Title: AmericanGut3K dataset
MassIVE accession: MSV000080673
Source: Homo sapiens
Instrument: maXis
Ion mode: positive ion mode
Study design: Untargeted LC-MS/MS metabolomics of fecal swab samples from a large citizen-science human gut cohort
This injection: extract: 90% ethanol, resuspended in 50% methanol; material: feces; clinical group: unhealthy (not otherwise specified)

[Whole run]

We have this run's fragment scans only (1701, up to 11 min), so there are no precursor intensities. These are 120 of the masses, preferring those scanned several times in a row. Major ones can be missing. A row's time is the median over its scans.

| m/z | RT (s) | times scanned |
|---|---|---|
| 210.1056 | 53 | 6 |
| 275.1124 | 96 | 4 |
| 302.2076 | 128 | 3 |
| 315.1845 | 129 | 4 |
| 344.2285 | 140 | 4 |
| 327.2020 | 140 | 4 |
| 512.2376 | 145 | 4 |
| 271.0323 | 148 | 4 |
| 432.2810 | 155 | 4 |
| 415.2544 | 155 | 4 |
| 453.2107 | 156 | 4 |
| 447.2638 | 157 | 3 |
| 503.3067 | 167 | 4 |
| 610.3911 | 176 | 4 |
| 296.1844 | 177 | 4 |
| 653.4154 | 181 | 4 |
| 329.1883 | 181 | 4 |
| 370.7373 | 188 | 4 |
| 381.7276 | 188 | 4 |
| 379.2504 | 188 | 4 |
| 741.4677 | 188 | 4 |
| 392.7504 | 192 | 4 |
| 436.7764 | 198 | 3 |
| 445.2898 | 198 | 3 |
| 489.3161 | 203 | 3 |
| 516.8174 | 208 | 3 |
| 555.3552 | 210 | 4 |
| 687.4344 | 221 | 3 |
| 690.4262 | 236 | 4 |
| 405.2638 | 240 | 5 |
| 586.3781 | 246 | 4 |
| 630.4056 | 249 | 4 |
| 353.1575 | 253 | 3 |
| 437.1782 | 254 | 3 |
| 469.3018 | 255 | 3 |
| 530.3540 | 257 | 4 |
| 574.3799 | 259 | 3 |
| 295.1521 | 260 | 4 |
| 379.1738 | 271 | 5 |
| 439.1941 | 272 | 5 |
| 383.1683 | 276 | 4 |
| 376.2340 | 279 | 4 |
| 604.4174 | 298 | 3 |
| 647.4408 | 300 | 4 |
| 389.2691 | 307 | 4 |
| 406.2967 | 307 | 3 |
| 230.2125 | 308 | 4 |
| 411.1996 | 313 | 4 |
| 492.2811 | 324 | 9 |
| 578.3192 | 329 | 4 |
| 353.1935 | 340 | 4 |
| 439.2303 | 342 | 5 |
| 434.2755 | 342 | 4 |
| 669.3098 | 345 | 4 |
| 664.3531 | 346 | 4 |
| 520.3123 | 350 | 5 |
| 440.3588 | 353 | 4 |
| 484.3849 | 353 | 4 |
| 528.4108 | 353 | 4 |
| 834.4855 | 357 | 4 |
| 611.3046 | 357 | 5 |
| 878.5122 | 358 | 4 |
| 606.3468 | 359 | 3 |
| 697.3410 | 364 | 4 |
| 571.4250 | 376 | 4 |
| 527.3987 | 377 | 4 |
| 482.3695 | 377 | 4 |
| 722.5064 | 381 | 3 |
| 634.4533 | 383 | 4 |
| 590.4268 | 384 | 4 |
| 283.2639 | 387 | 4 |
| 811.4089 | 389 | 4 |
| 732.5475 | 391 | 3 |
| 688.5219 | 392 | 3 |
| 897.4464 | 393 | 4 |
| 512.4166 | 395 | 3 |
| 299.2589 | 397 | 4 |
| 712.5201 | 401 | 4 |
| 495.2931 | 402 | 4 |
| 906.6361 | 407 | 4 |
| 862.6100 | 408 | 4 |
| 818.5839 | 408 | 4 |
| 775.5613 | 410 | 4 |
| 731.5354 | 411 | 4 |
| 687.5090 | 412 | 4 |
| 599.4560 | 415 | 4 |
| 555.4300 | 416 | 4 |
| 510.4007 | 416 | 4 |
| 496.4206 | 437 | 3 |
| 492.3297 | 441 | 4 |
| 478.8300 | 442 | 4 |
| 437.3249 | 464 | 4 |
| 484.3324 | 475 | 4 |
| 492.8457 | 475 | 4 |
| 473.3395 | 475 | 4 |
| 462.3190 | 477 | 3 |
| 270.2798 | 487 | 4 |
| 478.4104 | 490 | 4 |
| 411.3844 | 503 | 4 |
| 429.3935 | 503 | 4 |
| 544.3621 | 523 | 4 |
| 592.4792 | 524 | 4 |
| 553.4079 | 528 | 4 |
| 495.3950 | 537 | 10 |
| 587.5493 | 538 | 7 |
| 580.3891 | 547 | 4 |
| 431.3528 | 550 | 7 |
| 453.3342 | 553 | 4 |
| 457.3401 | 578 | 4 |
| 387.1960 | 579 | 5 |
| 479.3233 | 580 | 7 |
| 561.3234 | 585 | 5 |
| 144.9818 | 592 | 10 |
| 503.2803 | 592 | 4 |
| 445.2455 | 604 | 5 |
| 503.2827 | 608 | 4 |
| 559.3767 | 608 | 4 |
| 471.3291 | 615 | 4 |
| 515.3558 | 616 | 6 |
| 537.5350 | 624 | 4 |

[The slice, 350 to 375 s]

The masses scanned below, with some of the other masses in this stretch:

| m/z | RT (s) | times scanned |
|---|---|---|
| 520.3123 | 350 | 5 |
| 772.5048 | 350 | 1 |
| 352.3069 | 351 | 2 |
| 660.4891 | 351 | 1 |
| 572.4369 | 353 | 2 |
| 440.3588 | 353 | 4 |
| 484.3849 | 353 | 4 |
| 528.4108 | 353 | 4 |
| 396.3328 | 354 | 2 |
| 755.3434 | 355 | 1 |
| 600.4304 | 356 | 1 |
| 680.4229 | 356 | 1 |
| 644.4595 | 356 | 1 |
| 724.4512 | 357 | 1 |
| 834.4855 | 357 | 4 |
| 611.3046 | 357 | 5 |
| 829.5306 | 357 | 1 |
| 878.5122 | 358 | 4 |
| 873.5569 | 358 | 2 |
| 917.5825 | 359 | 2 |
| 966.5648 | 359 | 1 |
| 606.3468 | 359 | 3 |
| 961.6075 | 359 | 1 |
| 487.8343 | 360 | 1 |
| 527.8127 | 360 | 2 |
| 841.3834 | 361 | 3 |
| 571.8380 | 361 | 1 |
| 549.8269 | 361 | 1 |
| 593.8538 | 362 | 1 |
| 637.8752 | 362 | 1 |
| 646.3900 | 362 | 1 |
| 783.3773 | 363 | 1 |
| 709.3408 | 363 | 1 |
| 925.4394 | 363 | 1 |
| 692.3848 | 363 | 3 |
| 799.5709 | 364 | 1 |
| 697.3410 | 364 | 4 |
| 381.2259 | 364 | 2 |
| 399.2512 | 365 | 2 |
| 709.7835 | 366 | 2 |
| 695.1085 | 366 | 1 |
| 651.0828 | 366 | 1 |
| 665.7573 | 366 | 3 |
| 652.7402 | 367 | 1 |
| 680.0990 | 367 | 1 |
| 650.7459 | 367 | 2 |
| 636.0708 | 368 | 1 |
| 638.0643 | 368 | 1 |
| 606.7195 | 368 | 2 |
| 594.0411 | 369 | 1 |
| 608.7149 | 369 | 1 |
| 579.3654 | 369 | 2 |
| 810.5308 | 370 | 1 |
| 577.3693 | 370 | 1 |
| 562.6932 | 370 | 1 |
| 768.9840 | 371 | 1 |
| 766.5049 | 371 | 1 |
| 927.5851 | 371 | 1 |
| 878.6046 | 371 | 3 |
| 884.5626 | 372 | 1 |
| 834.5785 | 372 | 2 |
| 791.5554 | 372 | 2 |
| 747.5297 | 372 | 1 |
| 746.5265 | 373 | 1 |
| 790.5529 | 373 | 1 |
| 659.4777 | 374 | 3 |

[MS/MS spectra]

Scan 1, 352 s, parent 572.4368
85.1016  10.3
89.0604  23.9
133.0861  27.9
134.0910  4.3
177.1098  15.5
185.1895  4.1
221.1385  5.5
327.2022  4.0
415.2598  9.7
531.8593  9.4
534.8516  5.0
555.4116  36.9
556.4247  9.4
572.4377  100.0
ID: Best ion formula, uncertain: C28H62NO10+. Confidence 0.78.
Peak formulas, by exact mass:
  572.4377 C28H62NO10+ (precursor)
  555.4116 C28H59O10+ (NH3 lost)
  327.2022 C14H31O8+
  221.1385 C10H21O5+
  185.1895 C12H25O+
  89.0604 C4H9O2+
  85.1016 C6H13+
Ranked candidates for C28H58O10 [M+NH4]+:
  29% CCCCCCCCCCOCCOCCOCCOCCOCCOCCOCCOCCOCCO
  4% OCCOCCOCCOCCOCCCCCCCCCCCCOCCOCCOCCOCCO
  67% not listed

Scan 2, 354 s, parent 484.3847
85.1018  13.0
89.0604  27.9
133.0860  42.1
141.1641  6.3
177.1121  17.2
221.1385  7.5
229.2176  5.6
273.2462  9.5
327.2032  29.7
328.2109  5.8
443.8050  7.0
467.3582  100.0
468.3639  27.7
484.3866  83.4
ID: Best ion formula, uncertain: C24H54NO8+. This scan alone may not settle the call. Confidence 0.70.
Peak formulas, by exact mass:
  484.3866 C24H54NO8+ (precursor)
  467.3582 C24H51O8+ (NH3 lost)
  221.1385 C10H21O5+
  141.1641 C10H21+
  89.0604 C4H9O2+
  85.1018 C6H13+
Ranked candidates for C24H50O8 [M+NH4]+:
  24% CCCCCCCCCCOCCOCCOCCOCCOCCOCCOCCO
  76% not listed

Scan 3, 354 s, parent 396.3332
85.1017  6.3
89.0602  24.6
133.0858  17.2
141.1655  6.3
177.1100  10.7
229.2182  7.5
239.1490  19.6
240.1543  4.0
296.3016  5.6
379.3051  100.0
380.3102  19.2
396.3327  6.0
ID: C20H46NO6+; most likely C20H42O6 as [M+NH4]+. No structure assigned. Confidence 0.85. Class: Organooxygen compounds. This scan alone may not settle the call.
Peak formulas, by exact mass:
  396.3327 C20H46NO6+ (precursor)
  379.3051 C20H43O6+ (NH3 lost)
  239.1490 C10H23O6+
  89.0602 C4H9O2+
  85.1017 C6H13+
Ranked candidates for C20H42O6 [M+NH4]+:
  36% 2-[2-[2-[2-(2-decoxyethoxy)ethoxy]ethoxy]ethoxy]ethanol, CCCCCCCCCCOCCOCCOCCOCCOCCO
  6% CCCCCCC(C)CCOCCOCCOCCOCCOCCO
  5% CCC(C)CCCCCCOCCOCCOCCOCCOCCO
  4% CC(C)CCCC(C)CCOCCOCCOCCOCCOCCO
  49% not listed

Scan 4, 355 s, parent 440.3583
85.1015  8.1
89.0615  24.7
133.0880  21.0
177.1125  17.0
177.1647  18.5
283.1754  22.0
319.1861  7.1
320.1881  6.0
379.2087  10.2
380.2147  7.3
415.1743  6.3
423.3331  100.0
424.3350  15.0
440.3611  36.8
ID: Best ion formula, uncertain: C22H50NO7+. This scan alone may not settle the call. Confidence 0.71.
Peak formulas, by exact mass:
  440.3611 C22H50NO7+ (precursor)
  423.3331 C22H47O7+ (NH3 lost)
  283.1754 C12H27O7+
  85.1015 C6H13+

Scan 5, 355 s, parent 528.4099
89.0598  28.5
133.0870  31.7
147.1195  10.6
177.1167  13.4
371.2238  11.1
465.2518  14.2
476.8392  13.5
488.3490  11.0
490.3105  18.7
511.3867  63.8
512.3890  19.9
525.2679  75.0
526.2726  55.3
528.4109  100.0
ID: Best ion formula, uncertain: C26H58NO9+. This scan alone may not settle the call.

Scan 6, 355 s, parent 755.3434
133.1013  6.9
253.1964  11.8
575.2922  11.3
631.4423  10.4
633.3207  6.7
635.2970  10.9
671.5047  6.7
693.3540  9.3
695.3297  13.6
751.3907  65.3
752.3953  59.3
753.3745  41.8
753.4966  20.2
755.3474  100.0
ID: Best ion formula, uncertain: C35H56NaO16+. Another ion of the same compound would help confirm this. Much of the strong signal is not assigned to this ion.

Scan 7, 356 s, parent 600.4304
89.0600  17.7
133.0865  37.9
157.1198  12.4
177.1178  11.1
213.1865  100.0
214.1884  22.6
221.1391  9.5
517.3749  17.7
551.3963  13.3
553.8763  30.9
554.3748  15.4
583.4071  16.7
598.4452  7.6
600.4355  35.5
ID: Composition C29H62NO11+; not identified further. This scan alone may not settle the call.

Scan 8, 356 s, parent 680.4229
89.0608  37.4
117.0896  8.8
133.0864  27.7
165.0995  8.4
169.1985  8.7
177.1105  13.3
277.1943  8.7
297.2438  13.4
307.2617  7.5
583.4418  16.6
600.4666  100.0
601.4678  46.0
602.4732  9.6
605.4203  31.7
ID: Best ion formula, uncertain: C33H62NO13+. Much of the strong signal is not assigned to this ion.

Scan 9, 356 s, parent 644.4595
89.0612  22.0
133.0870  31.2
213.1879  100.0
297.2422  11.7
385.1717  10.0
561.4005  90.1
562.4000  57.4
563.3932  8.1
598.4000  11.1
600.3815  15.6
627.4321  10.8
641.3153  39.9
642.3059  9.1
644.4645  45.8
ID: Composition C31H66NO12+; not identified further. This scan alone may not settle the call.

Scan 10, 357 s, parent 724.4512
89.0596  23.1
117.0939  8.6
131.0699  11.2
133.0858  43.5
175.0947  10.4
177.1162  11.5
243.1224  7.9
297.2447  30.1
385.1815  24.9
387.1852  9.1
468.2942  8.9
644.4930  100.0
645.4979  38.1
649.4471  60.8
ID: Neutral losses: SO3 to 644.4930. Small ions: 89.0596 C4H9O2+. Commonly read as 89.0596 (polyethylene glycol unit), though other structures fit.

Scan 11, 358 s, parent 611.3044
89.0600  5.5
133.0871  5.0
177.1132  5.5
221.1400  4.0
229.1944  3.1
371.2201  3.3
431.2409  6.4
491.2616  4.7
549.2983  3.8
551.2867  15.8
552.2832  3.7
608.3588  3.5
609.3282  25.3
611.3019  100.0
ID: Best ion formula, uncertain: C29H48NaO12+. This scan alone may not settle the call.

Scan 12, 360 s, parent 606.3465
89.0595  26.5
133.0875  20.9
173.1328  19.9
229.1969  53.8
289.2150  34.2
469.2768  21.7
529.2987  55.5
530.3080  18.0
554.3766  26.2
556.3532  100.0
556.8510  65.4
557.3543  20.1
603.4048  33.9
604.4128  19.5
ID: Best ion formula, uncertain: C29H52NO12+. This scan alone may not settle the call.

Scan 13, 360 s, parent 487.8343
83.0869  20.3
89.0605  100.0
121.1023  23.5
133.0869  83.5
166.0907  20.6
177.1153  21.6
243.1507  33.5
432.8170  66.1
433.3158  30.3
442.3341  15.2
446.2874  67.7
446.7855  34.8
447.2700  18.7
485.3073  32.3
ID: Small ions: 89.0605 C4H9O2+. Commonly read as 89.0605 (polyethylene glycol unit), though other structures fit.

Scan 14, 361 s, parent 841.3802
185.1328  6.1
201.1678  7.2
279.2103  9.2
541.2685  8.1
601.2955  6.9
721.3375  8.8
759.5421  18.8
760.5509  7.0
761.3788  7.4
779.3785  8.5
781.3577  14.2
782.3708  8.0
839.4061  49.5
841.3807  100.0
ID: Best ion formula, uncertain: C41H54N8NaO10+. This scan alone may not settle the call.

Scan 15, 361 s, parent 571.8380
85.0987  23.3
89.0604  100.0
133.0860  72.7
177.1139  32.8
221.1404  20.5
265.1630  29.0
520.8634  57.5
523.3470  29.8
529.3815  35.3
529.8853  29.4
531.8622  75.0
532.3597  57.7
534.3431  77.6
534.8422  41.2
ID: Small ions: 89.0604 C4H9O2+. Commonly read as 89.0604 (polyethylene glycol unit), though other structures fit.

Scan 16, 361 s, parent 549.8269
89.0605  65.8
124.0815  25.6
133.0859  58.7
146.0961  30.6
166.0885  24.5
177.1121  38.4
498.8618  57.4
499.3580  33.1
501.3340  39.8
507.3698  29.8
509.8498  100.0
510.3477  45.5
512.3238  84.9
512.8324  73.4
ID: Small ions: 146.0961 C10H12N+, 89.0605 C4H9O2+. Commonly read as 89.0605 (polyethylene glycol unit), though other structures fit.

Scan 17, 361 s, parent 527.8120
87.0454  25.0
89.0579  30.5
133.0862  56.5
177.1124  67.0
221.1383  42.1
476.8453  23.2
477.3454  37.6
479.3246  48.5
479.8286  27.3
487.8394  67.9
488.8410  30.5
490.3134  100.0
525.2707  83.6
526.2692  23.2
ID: Not annotated.

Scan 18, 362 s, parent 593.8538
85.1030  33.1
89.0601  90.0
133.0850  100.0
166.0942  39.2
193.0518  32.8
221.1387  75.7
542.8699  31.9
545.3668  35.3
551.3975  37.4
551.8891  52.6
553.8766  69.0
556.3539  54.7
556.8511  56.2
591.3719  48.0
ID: Small ions: 89.0601 C4H9O2+. Commonly read as 89.0601 (polyethylene glycol unit), though other structures fit.

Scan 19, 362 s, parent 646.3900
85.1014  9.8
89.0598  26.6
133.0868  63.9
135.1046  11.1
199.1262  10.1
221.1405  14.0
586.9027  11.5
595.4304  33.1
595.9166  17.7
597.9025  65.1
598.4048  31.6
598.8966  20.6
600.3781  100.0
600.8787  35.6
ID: Small ions: 89.0598 C4H9O2+, 85.1014 C6H13+. Commonly read as 89.0598 (polyethylene glycol unit), though other structures fit.

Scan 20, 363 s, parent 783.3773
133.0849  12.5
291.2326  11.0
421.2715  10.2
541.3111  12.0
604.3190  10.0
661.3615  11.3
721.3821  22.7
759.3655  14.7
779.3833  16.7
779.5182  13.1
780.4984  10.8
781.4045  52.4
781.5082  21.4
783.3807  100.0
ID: No confident match or formula.

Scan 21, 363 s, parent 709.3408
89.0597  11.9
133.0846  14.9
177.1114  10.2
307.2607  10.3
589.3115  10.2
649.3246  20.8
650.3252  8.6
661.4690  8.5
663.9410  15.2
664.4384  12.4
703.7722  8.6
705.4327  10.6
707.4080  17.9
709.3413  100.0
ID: Best ion formula, uncertain: C34H54NaO14+. This scan alone may not settle the call.

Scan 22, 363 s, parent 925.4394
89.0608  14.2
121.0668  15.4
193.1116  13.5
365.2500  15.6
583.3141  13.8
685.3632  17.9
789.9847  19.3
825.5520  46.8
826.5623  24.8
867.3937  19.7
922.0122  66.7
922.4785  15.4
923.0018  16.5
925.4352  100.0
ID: Best ion formula, uncertain: C44H70NaO19+. Much of the strong signal is not assigned to this ion.

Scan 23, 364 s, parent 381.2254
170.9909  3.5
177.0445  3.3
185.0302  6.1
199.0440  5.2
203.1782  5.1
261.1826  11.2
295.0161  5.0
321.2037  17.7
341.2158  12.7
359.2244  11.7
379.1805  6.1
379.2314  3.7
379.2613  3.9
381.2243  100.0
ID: Best ion formula, uncertain: C19H34NaO6+. This scan alone may not settle the call.

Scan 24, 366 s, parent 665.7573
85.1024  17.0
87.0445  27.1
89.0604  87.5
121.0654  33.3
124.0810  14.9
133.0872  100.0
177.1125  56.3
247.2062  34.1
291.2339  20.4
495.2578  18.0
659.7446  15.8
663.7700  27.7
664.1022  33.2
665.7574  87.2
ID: Small ions: 121.0654 C8H9O+, 89.0604 C4H9O2+, 87.0445 C4H7O2+. Commonly read as 89.0604 (polyethylene glycol unit), though other structures fit.

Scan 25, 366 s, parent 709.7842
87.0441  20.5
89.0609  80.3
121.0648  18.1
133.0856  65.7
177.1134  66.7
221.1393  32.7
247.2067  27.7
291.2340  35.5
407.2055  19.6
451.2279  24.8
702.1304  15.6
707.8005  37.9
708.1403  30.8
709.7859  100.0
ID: Small ions: 121.0648 C8H9O+, 87.0441 C4H7O2+.

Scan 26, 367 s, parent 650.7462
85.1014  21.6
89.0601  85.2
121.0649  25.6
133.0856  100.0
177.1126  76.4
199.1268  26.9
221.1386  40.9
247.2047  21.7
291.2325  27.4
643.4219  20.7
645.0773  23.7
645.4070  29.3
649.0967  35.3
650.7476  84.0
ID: Small ions: 121.0649 C8H9O+, 89.0601 C4H9O2+, 85.1014 C6H13+. Commonly read as 89.0601 (polyethylene glycol unit), though other structures fit.

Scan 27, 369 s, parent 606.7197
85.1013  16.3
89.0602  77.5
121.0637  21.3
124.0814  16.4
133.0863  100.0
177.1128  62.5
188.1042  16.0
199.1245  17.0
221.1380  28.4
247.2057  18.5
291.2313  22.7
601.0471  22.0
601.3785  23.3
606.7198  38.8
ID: Small ions: 89.0602 C4H9O2+, 85.1013 C6H13+. Commonly read as 89.0602 (polyethylene glycol unit), though other structures fit.

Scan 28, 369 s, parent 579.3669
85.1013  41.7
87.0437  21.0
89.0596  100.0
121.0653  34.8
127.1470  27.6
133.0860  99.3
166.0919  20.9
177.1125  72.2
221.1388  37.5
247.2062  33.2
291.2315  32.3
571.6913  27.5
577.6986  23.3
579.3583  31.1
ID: Small ions: 127.1470 C9H19+, 121.0653 C8H9O+, 89.0596 C4H9O2+, 87.0437 C4H7O2+, 85.1013 C6H13+. Commonly read as 89.0596 (polyethylene glycol unit), though other structures fit.

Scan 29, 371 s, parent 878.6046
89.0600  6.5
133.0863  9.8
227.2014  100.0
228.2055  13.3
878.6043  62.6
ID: Likely CCCCCCCCCCCC(=O)OCCOCCOCCOCCOCCOCCOCCOCCOCCOCCOCCOCCOCCOCCOCCO or a close isomer (C42H84O17, [M+NH4]+). Confidence 0.76. Class: Fatty Acyls.
Peak formulas, by exact mass:
  878.6043 C42H88NO17+ (precursor)
  227.2014 C14H27O2+
  89.0600 C4H9O2+

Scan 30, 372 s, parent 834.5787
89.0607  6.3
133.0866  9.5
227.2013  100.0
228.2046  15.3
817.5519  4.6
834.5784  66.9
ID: Likely CCCCCCCCCCCC(=O)OCCOCCOCCOCCOCCOCCOCCOCCOCCOCCOCCOCCOCCOCCO or a close isomer (C40H80O16, [M+NH4]+). Confidence 0.76. Class: Fatty Acyls.
Peak formulas, by exact mass:
  834.5784 C40H84NO16+ (precursor)
  817.5519 C40H81O16+ (NH3 lost)
  227.2013 C14H27O2+

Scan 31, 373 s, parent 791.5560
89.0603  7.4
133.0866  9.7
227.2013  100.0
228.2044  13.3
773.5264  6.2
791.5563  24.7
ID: [M+NH4]+ of C38H76O15; a weak lead is CCCCCCCCCCCC(=O)OCCOCCOCCOCCOCCOCCOCCOCCOCCOCCOCCOCCOCCO or something close to it. What was isolated is the M+1 isotope of that ion. Confidence 0.65.

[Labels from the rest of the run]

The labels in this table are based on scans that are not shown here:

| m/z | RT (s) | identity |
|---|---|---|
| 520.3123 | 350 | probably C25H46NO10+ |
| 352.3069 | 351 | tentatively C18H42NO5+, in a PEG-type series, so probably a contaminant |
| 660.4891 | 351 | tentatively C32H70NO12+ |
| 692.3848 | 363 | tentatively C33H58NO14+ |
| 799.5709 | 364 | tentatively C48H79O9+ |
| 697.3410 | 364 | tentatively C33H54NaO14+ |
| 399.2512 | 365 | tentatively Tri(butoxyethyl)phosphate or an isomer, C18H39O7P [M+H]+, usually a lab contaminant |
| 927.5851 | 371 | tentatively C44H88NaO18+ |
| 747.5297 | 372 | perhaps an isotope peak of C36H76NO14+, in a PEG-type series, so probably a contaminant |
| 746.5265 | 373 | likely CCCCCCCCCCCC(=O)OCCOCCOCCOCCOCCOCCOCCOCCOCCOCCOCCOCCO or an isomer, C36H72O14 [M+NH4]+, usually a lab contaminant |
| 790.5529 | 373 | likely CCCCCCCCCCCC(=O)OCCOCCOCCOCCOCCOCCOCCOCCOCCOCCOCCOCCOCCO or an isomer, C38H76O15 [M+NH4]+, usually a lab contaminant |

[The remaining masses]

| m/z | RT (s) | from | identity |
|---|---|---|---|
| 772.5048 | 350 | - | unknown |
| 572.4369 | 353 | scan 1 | tentatively C28H62NO10+, in a PEG-type series, so probably a contaminant |
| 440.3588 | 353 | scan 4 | tentatively C22H50NO7+, in a PEG-type series, so probably a contaminant |
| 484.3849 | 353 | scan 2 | tentatively C24H54NO8+, in a PEG-type series, so probably a contaminant |
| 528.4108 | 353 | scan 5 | tentatively C26H58NO9+, in a PEG-type series, so probably a contaminant |
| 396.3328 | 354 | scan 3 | probably C20H42O6 [M+NH4]+, in a PEG-type series, so probably a contaminant |
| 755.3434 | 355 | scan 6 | tentatively C35H56NaO16+ (the spectrum may be mixed) |
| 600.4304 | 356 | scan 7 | probably C29H62NO11+ |
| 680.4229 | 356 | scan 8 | tentatively C33H62NO13+ (the spectrum may be mixed) |
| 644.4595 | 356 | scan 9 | probably C31H66NO12+ |
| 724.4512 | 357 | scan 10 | unknown |
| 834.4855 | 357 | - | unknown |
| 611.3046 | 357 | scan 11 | tentatively C29H48NaO12+ |
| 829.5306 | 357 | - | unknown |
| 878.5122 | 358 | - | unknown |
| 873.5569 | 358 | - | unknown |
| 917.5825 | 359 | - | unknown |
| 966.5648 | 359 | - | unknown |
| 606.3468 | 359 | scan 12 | tentatively C29H52NO12+ |
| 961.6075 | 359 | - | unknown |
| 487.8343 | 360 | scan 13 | unknown |
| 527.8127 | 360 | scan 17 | unknown |
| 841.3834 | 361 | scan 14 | tentatively C41H54N8NaO10+ |
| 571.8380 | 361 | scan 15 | unknown |
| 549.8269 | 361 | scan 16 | unknown |
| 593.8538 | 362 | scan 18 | unknown |
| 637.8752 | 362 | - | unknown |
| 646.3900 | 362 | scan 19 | unknown |
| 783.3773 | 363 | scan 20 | unknown |
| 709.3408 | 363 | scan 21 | tentatively C34H54NaO14+ |
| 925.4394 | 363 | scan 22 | tentatively C44H70NaO19+ (the spectrum may be mixed) |
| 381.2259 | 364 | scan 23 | tentatively C19H34NaO6+ |
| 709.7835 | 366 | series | probably an ethoxylated polymer, one of a series with steps of C2H4O |
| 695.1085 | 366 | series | probably an ethoxylated polymer, one of a series with steps of C2H4O |
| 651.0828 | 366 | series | probably an ethoxylated polymer, one of a series with steps of C2H4O |
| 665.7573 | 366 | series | probably an ethoxylated polymer, one of a series with steps of C2H4O |
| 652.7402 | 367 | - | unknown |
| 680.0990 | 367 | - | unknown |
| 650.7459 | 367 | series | probably an ethoxylated polymer, one of a series with steps of C2H4O |
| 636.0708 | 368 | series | probably an ethoxylated polymer, one of a series with steps of C2H4O |
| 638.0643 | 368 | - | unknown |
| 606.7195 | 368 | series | probably an ethoxylated polymer, one of a series with steps of C2H4O |
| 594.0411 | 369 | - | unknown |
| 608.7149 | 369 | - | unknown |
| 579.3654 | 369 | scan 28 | unknown |
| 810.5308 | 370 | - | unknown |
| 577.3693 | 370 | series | probably an ethoxylated polymer, one of a series with steps of C2H4O |
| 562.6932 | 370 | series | probably an ethoxylated polymer, one of a series with steps of C2H4O |
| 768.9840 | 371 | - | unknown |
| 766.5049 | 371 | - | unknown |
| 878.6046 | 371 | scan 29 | likely CCCCCCCCCCCC(=O)OCCOCCOCCOCCOCCOCCOCCOCCOCCOCCOCCOCCOCCOCCOCCO or an isomer, C42H84O17 [M+NH4]+, usually a lab contaminant |
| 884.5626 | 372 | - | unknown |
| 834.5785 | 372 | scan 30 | likely CCCCCCCCCCCC(=O)OCCOCCOCCOCCOCCOCCOCCOCCOCCOCCOCCOCCOCCOCCO or an isomer, C40H80O16 [M+NH4]+, usually a lab contaminant |
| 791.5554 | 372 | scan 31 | perhaps an isotope peak of C38H80NO15+, in a PEG-type series, so probably a contaminant |
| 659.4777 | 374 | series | probably an ethoxylated polymer, one of a series with steps of C2H4O |